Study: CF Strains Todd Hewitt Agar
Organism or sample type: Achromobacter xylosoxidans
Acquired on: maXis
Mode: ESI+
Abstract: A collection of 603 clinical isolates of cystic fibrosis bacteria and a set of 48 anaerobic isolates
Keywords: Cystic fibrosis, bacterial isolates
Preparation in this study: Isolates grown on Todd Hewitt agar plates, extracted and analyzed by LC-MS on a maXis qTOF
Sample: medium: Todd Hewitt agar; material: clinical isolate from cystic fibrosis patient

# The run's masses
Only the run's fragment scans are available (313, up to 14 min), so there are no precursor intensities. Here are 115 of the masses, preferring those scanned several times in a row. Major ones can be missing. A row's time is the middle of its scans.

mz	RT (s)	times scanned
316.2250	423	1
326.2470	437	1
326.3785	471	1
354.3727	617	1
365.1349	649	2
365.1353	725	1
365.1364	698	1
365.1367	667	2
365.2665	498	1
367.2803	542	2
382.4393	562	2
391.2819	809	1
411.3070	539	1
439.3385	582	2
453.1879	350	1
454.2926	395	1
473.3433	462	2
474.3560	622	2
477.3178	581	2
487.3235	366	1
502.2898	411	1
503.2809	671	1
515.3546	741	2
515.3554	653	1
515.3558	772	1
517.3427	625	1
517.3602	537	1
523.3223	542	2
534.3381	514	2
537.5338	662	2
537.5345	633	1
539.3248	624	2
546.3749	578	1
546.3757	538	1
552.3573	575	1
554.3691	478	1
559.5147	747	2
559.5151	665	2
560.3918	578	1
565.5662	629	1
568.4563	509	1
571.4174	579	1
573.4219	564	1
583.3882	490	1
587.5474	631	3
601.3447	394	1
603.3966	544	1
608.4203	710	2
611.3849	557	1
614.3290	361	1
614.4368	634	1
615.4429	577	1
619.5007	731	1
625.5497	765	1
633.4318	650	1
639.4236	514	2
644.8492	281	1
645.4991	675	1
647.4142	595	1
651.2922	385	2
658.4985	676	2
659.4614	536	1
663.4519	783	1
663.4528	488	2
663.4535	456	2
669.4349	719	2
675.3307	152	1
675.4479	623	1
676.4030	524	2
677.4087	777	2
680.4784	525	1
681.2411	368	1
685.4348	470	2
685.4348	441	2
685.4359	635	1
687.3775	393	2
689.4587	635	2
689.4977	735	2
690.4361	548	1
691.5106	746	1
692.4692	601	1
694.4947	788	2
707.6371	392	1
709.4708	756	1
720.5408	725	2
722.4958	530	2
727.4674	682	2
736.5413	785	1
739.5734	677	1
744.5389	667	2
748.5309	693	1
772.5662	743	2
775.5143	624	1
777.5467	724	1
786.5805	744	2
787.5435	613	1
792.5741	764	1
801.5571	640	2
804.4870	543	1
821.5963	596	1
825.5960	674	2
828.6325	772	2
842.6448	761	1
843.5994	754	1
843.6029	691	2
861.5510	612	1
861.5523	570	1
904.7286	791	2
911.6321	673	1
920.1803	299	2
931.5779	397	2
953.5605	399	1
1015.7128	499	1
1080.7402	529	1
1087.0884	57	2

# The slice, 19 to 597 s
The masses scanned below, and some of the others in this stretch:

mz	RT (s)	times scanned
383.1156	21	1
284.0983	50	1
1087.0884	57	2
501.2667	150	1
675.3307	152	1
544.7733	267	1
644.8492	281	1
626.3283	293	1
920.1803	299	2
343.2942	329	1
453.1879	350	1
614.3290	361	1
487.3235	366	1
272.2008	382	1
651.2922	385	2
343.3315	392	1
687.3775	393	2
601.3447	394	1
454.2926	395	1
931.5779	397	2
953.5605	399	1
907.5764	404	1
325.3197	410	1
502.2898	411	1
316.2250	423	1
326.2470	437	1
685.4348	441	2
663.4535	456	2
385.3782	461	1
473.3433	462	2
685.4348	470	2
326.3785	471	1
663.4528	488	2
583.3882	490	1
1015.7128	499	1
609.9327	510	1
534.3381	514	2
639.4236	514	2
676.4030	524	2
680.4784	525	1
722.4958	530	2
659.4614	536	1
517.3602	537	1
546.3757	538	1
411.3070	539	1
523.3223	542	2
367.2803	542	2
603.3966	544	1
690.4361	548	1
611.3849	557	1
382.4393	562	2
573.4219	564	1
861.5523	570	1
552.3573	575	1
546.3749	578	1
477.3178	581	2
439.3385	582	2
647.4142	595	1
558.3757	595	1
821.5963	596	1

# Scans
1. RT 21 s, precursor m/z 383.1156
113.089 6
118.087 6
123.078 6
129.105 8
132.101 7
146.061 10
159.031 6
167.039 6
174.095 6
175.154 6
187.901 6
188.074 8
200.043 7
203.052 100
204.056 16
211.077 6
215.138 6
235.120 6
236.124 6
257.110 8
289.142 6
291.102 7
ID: Tentative composition C12H24NaO12+.
Fragment ions: 123.078 = C6H12NaO+; 203.052 = C6H12NaO6+; 291.102 = C10H20NaO8+ loss of C2H4O4

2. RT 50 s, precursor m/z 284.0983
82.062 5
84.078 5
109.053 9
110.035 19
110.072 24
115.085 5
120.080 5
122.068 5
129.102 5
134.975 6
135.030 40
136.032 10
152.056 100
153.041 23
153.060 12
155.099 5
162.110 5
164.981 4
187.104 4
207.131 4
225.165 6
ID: Level 3: C10H13N5O5 | [M+H]+ | Guanosine or isomer | Nc1nc2c(ncn2C2OC(CO)C(O)C2O)c(=O)[nH]1. Belongs to Nucleosides, nucleotides, and analogues / Purine nucleosides.
Fragment ions: 110.035 = C4H4N3O+; 135.030 = C5H3N4O+; 152.056 = C5H6N5O+

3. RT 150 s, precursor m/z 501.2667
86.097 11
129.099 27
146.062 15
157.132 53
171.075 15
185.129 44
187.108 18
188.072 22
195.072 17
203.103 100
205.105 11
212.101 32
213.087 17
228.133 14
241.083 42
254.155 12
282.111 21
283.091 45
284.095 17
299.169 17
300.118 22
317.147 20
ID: Likely formula C21H36N6O8 ([M+H]+, ion C21H37N6O8+). Likely class: Polypeptides.
Fragment ions: 86.097 = C5H12N+; 157.132 = C8H17N2O+; 185.129 = C9H17N2O2+; 187.108 = C8H15N2O3+; 195.072 = C4H11N4O5+; 228.133 = C10H18N3O3+; 254.155 = C17H20NO+; 283.091 = C12H15N2O6+; 300.118 = C12H18N3O6+; 317.147 = C12H21N4O6+
Structure candidates for C21H36N6O8 [M+H]+, most likely first: CC(C)CC(NC(=O)C(C)N)C(=O)NC(CC(N)=O)C(=O)N1CCCC1C(=O)NC(CO)C(=O)O (in silico), p=7%; CCC(C)C(NC(=O)C(C)N)C(=O)NC(CC(N)=O)C(=O)N1CCCC1C(=O)NC(CO)C(=O)O (in silico), p=4%; something else, p=89%

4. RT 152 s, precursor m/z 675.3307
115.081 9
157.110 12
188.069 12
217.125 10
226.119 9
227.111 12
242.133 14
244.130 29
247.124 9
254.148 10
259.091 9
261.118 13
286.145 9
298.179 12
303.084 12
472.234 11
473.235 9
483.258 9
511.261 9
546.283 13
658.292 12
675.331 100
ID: Neutral losses: C5H7NO3 to 546.283.

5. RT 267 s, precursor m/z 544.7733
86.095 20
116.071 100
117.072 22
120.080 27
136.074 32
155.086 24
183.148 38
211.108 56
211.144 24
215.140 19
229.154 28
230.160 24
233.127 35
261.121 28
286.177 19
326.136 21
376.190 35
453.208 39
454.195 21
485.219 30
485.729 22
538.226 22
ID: Small ions: 155.086 C12H11+, 120.080 C8H10N+, 116.071 C5H10NO2+, 86.095 C5H12N+. Often a marker: 120.080 (phenylalanine immonium), 86.095 (leucine or isoleucine immonium); isomers are possible.

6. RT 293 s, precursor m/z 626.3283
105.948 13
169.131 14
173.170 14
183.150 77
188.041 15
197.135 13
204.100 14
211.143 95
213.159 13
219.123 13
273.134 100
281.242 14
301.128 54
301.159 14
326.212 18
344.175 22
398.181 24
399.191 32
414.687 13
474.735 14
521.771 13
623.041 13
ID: No confident match or formula.

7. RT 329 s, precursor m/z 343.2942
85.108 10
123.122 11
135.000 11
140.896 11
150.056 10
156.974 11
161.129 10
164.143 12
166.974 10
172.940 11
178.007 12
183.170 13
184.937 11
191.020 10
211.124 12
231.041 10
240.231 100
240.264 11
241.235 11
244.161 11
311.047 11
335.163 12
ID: Tentative composition C19H39N2O3+. Much of the strong signal is not assigned to this ion.

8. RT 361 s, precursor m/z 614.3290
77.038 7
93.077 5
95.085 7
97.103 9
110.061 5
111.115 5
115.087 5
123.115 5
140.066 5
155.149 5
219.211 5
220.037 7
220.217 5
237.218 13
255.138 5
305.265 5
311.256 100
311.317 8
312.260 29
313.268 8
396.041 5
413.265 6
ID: Tentative composition C27H53NO12P+.
Fragment ions: 77.038 = C6H5+; 95.085 = C7H11+; 219.211 = C16H27+; 255.138 = C17H19O2+; 311.256 = C19H35O3+

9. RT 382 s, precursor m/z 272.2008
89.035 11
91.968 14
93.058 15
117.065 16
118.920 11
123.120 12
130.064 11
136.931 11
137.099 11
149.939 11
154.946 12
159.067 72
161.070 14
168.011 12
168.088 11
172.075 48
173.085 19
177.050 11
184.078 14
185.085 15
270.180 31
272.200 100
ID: Likely formula C18H25NO ([M+H]+, ion C18H26NO+).

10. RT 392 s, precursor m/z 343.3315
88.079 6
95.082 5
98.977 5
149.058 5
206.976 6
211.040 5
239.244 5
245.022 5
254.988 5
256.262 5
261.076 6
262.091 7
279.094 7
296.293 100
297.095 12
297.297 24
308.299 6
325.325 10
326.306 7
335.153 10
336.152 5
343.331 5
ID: Composition C20H43N2O2+; not identified further.
Fragment ions: 256.262 = C16H34NO+ loss of C4H9NO; 296.293 = C19H38NO+ loss of CH5NO; 326.306 = C20H40NO2+ loss of NH3; 343.331 = precursor

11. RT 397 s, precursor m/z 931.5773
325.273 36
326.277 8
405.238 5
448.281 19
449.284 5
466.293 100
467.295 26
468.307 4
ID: Tentative composition C44H89N2O14P2+. Likely class: Glycerophospholipids.

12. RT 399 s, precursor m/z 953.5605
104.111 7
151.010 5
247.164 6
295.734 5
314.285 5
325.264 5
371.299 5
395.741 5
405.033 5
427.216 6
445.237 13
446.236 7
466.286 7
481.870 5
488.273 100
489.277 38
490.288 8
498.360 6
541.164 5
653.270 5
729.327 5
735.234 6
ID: A weak lead: LPE 17:1, C22H44NO7P, [2M+Na]+. Another ion of the same compound would help confirm this.
Fragment ions: 151.010 = C4H4N2NaO3+; 314.285 = C22H36N+; 729.327 = C30H60NaO14P2+

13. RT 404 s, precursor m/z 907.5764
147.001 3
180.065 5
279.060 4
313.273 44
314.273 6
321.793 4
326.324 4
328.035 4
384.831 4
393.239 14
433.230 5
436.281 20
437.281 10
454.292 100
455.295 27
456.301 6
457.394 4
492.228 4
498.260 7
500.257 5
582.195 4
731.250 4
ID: Composition C42H89N2O14P2+; not identified further. Likely class: Glycerophospholipids.
Fragment ions: 180.065 = C9H10NO3+; 500.257 = C21H43NO10P+

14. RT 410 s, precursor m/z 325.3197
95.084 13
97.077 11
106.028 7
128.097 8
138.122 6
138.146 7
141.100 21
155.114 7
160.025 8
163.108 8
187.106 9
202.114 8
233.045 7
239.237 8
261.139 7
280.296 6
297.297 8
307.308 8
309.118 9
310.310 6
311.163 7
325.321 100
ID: Neutral losses: H2O to 307.308, CH3NO to 280.296.

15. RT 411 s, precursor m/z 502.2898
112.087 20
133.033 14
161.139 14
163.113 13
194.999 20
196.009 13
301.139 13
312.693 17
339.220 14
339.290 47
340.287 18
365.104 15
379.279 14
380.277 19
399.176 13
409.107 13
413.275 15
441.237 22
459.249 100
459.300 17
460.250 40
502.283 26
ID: Likely formula C23H46NO7P ([M+Na]+, ion C23H46NNaO7P+). Likely class: Glycerophospholipids.
Fragment ions: 301.139 = C11H26O7P+; 339.290 = C21H39O3+; 379.279 = C21H40NaO4+; 441.237 = C21H39NaO6P+ loss of C2H7NO; 459.249 = C21H41NaO7P+ loss of C2H5N; 502.283 = precursor

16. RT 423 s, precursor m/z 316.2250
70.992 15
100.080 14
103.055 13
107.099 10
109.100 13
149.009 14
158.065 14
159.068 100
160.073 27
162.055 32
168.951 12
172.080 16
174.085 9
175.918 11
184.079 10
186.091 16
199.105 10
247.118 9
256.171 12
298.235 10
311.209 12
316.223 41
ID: Likely formula C20H29NO2 ([M+H]+, ion C20H30NO2+). Likely class: Quinolines and derivatives.
Fragment ions: 103.055 = C8H7+; 109.100 = C8H13+; 162.055 = C9H8NO2+; 186.091 = C12H12NO+; 316.223 = precursor

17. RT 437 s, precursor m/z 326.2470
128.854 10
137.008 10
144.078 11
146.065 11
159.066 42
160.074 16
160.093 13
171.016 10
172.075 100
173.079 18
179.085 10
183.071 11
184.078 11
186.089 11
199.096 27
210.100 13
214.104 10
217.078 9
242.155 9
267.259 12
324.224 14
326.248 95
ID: Likely formula C22H31NO ([M+H]+, ion C22H32NO+).

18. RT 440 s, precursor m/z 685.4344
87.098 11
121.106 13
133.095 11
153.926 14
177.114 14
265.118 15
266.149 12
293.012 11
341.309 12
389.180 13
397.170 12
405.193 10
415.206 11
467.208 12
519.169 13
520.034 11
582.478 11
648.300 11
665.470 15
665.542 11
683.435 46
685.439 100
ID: Tentative composition C42H63NaO4P+. Another ion of the same compound would help confirm this.

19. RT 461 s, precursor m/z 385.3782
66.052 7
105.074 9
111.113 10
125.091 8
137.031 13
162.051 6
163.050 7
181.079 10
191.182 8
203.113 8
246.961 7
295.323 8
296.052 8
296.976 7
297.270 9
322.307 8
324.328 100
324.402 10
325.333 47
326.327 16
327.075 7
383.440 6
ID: Composition C23H49N2O2+; not identified further. This scan alone may not settle the call.

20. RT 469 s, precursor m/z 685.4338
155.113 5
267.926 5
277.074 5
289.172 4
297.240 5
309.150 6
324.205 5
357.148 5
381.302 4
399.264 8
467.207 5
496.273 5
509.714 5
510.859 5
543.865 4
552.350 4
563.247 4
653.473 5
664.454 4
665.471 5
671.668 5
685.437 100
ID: Tentative composition C42H63NaO4P+. Another ion of the same compound would help confirm this.

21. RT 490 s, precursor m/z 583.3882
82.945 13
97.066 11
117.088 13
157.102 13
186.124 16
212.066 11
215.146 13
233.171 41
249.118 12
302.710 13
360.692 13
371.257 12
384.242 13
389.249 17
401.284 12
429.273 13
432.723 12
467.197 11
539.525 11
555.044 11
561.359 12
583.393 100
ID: Small ions: 157.102 C12H13+, 97.066 C6H9O+.

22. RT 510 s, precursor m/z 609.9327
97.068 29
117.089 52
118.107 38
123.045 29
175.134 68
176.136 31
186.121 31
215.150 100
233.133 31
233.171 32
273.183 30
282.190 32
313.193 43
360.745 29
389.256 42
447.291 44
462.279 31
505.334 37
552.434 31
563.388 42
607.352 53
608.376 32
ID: Small ions: 123.045 C7H7O2+.

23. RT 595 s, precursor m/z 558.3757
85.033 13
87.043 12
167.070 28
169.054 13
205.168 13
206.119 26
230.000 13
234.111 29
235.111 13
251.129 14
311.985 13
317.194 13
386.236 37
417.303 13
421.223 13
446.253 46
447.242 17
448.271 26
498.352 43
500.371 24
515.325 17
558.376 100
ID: Neutral losses: C2H4O2 to 498.352. Small ions: 87.043 C4H7O2+.

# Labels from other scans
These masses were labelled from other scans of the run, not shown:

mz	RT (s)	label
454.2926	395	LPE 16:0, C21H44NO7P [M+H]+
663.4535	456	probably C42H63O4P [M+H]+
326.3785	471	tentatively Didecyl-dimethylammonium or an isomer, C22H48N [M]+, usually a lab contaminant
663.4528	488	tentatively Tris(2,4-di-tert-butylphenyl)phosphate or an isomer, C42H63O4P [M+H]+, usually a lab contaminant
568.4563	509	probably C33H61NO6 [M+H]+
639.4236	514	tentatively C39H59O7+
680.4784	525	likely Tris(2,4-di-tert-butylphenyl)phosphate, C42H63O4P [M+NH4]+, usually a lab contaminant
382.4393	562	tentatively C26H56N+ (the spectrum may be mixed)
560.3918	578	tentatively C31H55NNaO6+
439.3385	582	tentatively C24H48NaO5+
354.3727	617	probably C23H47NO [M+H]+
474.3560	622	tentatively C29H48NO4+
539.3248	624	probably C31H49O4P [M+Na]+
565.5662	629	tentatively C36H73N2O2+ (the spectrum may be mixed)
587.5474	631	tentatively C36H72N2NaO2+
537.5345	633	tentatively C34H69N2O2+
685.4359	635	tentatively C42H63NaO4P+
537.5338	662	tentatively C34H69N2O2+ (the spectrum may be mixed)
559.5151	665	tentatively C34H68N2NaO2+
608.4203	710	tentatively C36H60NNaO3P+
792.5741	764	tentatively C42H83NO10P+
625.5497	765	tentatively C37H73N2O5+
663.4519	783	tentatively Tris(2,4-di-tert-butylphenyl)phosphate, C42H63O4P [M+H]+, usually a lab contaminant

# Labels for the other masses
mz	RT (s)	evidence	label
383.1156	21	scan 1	tentatively C12H24NaO12+
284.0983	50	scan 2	tentatively Guanosine or an isomer, C10H13N5O5 [M+H]+
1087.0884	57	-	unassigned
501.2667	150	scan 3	probably C21H36N6O8 [M+H]+
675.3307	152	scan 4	unassigned
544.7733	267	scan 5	unassigned
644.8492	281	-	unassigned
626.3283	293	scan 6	unassigned
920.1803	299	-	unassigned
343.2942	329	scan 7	tentatively C19H39N2O3+ (the spectrum may be mixed)
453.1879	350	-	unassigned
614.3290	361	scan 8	tentatively C27H53NO12P+
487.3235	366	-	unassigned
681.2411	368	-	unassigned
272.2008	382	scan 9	probably C18H25NO [M+H]+
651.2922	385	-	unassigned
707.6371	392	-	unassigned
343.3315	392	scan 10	C20H43N2O2+
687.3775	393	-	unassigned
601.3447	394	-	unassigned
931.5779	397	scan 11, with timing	probably [2M+H]+ of the molecule that gives 953.5605 (tentatively LPE 17:1)
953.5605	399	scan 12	tentatively LPE 17:1, C22H44NO7P [2M+Na]+
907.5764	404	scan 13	C42H89N2O14P2+
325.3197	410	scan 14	unassigned
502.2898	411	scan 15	probably C23H46NO7P [M+Na]+
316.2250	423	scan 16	probably C20H29NO2 [M+H]+
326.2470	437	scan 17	probably C22H31NO [M+H]+
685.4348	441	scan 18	tentatively C42H63NaO4P+
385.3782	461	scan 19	probably C23H49N2O2+
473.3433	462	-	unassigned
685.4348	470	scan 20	tentatively C42H63NaO4P+
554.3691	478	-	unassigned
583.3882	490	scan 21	unassigned
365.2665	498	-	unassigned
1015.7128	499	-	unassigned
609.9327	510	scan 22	unassigned
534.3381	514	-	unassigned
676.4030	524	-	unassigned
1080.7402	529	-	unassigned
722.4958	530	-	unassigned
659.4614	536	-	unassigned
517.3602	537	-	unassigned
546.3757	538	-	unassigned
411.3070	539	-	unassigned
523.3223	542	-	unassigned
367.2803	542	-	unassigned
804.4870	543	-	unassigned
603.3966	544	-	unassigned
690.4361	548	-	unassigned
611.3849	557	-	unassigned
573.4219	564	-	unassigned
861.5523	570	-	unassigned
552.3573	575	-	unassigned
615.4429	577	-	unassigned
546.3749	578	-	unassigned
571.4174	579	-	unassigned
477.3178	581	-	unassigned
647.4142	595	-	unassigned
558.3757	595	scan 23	unassigned
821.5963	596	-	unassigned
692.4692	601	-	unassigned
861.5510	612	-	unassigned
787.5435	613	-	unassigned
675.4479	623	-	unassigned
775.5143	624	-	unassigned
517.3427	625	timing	probably [M+H]+ of the molecule that gives 539.3248 (C31H49O4P)
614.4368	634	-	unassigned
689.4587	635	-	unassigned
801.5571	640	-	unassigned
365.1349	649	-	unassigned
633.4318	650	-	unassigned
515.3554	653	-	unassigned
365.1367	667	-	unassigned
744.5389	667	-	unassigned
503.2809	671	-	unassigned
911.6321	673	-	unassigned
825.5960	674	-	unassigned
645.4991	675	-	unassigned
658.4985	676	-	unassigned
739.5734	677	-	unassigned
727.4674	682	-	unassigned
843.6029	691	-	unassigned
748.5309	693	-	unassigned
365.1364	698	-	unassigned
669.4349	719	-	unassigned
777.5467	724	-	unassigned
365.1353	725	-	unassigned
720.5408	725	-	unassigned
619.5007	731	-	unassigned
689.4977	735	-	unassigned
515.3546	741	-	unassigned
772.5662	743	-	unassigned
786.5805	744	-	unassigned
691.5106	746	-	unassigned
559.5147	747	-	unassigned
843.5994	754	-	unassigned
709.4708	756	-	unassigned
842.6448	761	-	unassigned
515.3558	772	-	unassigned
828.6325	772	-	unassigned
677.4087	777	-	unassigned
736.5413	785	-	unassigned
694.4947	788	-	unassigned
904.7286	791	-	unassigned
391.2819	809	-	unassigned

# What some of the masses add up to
- At 399 s, 2 masses probably come from one molecule, tentatively LPE 17:1 (C22H44NO7P): 953.5605 [2M+Na]+ and 931.5779 [2M+H]+.
- At 624 s, 2 masses probably come from one molecule, C31H49O4P: 539.3248 [M+Na]+ and 517.3427 [M+H]+.